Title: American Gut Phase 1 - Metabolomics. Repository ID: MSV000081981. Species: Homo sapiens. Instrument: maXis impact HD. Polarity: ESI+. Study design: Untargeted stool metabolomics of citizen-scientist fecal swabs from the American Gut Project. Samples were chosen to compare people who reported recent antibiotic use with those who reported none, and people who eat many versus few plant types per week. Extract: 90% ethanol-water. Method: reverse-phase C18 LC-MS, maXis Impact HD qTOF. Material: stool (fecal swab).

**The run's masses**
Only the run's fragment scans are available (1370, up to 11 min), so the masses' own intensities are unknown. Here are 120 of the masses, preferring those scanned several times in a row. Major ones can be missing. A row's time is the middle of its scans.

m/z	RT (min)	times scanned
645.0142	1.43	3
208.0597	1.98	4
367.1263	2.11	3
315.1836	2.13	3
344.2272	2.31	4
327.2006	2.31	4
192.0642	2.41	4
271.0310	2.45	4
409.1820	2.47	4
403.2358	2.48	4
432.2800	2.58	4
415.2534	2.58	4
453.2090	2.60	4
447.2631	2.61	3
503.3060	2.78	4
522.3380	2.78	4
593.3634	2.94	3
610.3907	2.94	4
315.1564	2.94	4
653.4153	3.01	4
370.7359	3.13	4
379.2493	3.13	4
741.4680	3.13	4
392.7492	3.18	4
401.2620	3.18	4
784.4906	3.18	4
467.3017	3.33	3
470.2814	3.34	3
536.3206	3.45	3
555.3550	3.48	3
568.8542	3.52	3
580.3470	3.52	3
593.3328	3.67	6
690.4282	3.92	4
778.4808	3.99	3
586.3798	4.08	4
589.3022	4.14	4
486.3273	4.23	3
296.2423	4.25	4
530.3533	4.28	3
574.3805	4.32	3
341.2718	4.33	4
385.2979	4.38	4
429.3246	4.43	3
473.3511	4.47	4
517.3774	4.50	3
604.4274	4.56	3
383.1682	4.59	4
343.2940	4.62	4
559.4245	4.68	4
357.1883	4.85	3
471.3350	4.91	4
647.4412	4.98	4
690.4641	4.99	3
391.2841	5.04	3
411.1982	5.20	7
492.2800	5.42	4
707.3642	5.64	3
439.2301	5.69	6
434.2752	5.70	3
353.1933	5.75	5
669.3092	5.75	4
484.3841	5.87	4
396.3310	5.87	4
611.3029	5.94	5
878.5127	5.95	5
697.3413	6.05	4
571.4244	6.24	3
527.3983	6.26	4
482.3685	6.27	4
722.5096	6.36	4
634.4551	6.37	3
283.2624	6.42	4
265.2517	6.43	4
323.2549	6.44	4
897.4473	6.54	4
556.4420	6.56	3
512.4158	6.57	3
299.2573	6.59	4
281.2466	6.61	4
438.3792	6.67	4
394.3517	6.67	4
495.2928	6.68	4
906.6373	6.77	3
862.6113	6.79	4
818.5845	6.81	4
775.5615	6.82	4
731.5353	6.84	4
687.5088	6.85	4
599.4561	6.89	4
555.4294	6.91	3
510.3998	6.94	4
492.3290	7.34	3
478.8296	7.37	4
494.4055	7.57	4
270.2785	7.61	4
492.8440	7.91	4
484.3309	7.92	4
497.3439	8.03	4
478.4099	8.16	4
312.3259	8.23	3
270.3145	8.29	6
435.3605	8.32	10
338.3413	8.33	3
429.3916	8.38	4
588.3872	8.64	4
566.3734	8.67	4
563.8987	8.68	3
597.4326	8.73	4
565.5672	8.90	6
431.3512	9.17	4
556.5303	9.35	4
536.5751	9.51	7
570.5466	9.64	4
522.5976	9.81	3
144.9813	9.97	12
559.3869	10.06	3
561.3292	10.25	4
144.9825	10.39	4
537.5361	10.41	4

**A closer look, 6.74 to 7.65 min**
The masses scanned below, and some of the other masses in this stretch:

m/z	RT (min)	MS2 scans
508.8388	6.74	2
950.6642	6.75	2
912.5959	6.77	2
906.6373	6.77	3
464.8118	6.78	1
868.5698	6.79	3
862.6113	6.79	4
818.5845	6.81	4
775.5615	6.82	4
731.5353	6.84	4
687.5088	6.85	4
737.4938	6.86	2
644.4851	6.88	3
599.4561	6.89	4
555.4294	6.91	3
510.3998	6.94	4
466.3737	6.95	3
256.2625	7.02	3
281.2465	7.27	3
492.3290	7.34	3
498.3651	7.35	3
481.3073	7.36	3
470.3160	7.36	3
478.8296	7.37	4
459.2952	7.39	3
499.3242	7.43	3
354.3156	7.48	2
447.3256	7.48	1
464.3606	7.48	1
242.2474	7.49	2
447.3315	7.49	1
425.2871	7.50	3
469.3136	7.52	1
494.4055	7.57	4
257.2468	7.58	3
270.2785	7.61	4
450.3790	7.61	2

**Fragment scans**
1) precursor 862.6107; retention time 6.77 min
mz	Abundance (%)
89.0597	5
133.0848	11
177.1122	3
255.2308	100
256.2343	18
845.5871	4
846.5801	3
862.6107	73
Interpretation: Likely CCCCCCCCCCCCCC(=O)OCCOCCOCCOCCOCCOCCOCCOCCOCCOCCOCCOCCOCCOCCO or a close isomer (C42H84O16, [M+NH4]+). Likely class: Fatty Acyls.
Fragment ions:
862.6107: precursor
255.2308: C16H31O2+
133.0848: C6H13O3+
89.0597: C4H9O2+

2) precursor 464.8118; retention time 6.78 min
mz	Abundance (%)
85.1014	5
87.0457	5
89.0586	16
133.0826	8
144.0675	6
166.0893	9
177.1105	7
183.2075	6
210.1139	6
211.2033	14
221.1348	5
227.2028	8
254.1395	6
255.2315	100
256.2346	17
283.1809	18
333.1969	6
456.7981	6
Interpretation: Small ions: 89.0586 C4H9O2+, 85.1014 C6H13+. Often a marker: 89.0586 (polyethylene glycol unit); isomers are possible. No formula scored well. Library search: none.

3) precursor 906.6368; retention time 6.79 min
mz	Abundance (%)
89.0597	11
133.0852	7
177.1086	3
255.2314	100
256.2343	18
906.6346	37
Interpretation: Likely CCCCCCCCCCCCCC(=O)OCCOCCOCCOCCOCCOCCOCCOCCOCCOCCOCCOCCOCCOCCOCCO or a close isomer (C44H88O17, [M+NH4]+).
Fragment ions:
906.6346: precursor
255.2314: C16H31O2+
133.0852: C6H13O3+
89.0597: C4H9O2+

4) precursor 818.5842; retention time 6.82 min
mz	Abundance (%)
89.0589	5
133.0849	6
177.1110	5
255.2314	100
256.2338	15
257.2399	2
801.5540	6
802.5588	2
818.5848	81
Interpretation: Likely CCCCCCCCCCCCCC(=O)OCCOCCOCCOCCOCCOCCOCCOCCOCCOCCOCCOCCOCCO or a close isomer (C40H80O15, [M+NH4]+).
Fragment ions:
818.5848: precursor
801.5540: C40H81O15+ loss of NH3
255.2314: C16H31O2+
177.1110: C8H17O4+
133.0849: C6H13O3+
89.0589: C4H9O2+

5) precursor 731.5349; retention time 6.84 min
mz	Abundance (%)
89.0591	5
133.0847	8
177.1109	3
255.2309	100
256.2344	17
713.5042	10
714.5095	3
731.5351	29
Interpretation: Candidate ion formulas, none certain: C46H71N2O5+ 0.16. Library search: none.

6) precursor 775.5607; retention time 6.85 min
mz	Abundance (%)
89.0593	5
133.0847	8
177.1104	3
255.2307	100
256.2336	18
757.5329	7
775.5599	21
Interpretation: Tentative composition C39H81O14+. The selected precursor is its M+2 isotope peak.

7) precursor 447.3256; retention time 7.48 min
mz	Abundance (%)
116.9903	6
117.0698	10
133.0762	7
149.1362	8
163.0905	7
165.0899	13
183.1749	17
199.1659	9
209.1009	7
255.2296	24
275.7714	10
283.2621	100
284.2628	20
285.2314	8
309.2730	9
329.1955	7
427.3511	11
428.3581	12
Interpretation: Small ions: 117.0698 C9H9+. No formula scored well. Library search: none.

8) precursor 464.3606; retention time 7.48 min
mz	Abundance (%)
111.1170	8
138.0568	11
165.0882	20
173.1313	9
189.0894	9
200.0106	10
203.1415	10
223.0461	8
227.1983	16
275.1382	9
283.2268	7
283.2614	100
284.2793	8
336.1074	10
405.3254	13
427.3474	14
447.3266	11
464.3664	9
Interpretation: Tentative composition C24H50NO7+. A better scan would help confirm this.
Fragment ions:
283.2614: C18H35O2+
203.1415: C14H19O+
173.1313: C13H17+
111.1170: C8H15+

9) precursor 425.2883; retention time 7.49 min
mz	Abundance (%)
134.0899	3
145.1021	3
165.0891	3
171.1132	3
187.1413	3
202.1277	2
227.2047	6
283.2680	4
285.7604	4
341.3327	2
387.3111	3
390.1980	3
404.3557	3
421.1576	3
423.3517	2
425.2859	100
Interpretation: Tentative composition C22H42NaO6+. A better scan would help confirm this.

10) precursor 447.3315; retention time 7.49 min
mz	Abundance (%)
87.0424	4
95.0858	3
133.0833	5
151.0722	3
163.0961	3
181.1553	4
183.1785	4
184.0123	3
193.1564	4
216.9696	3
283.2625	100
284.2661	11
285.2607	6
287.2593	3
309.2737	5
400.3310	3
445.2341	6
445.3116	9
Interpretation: Tentative composition C24H47O7+. A better scan would help confirm this.
Fragment ions:
283.2625: C18H35O2+
Candidates for C24H46O7 [M+H]+, with the chance of each:
CCCCCCCCCCCCCCCC(=O)OCCOCC(O)C1OCC(O)C1O (11%)
2-[2-[2-(2-hexadecanoyloxyethoxy)ethoxy]ethoxy]acetic acid, CCCCCCCCCCCCCCCC(=O)OCCOCCOCCOCC(=O)O (5%)
CCCCCCC(O)CCCCCCCCCCC(=O)OC(CO)C1OCC(O)C1O (3%)
something else (81%)

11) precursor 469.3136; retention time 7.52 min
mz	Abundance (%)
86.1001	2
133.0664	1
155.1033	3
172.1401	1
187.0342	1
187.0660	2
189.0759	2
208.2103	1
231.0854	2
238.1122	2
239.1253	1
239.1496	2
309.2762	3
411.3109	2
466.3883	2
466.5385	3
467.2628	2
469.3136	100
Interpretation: Composition C24H46NaO7+; not identified further. This ion alone may not settle the call.

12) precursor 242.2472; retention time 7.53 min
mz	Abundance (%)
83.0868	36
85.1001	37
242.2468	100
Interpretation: Composition C15H32NO+; not identified further. A better scan would help confirm this.
Fragment ions:
242.2468: precursor
85.1001: C6H13+

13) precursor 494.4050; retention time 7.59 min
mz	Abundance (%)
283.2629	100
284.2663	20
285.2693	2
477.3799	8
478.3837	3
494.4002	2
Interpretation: Composition C26H56NO7+; not identified further. Much of the strong signal is not assigned to this ion.

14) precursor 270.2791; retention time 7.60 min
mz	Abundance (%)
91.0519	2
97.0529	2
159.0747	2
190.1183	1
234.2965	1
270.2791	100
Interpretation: Composition C17H36NO+; not identified further. A better scan would help confirm this.

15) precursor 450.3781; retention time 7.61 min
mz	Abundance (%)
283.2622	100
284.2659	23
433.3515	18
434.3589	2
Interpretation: Composition C24H52NO6+; not identified further. Much of the strong signal is not assigned to this ion.

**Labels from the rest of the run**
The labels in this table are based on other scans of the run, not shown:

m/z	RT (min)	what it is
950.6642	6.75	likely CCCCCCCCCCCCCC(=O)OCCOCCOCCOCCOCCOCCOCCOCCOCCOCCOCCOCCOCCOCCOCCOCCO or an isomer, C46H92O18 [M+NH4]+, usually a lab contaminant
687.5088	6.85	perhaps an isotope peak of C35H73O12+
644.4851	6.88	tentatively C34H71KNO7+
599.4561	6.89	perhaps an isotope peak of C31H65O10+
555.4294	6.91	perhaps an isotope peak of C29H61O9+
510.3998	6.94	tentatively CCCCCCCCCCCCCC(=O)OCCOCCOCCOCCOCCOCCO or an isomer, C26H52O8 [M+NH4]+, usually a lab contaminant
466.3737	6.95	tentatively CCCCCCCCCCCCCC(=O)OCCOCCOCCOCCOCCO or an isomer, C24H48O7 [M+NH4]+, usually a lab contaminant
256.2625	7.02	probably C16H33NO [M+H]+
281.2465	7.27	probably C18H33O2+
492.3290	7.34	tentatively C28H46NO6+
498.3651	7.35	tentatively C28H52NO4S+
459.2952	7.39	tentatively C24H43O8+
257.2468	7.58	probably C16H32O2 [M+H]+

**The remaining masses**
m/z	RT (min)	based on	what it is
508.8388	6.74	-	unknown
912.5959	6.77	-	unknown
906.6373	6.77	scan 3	likely CCCCCCCCCCCCCC(=O)OCCOCCOCCOCCOCCOCCOCCOCCOCCOCCOCCOCCOCCOCCOCCO or an isomer, C44H88O17 [M+NH4]+, usually a lab contaminant
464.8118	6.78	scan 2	unknown
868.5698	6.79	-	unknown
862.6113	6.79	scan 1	likely CCCCCCCCCCCCCC(=O)OCCOCCOCCOCCOCCOCCOCCOCCOCCOCCOCCOCCOCCOCCO or an isomer, C42H84O16 [M+NH4]+, usually a lab contaminant
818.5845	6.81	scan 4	likely CCCCCCCCCCCCCC(=O)OCCOCCOCCOCCOCCOCCOCCOCCOCCOCCOCCOCCOCCO or an isomer, C40H80O15 [M+NH4]+, usually a lab contaminant
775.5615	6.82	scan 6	perhaps an isotope peak of C39H81O14+
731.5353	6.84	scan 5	unknown
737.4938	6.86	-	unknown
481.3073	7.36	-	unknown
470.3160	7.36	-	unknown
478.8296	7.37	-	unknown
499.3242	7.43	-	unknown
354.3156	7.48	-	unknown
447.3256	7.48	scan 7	unknown
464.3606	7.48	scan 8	tentatively C24H50NO7+
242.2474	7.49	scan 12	probably C15H32NO+
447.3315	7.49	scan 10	tentatively C24H47O7+
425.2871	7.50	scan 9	tentatively C22H42NaO6+
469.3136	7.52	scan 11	probably C24H46NaO7+
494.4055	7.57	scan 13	probably C26H56NO7+ (the spectrum may be mixed)
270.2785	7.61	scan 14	probably C17H36NO+
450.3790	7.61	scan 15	probably C24H52NO6+ (the spectrum may be mixed)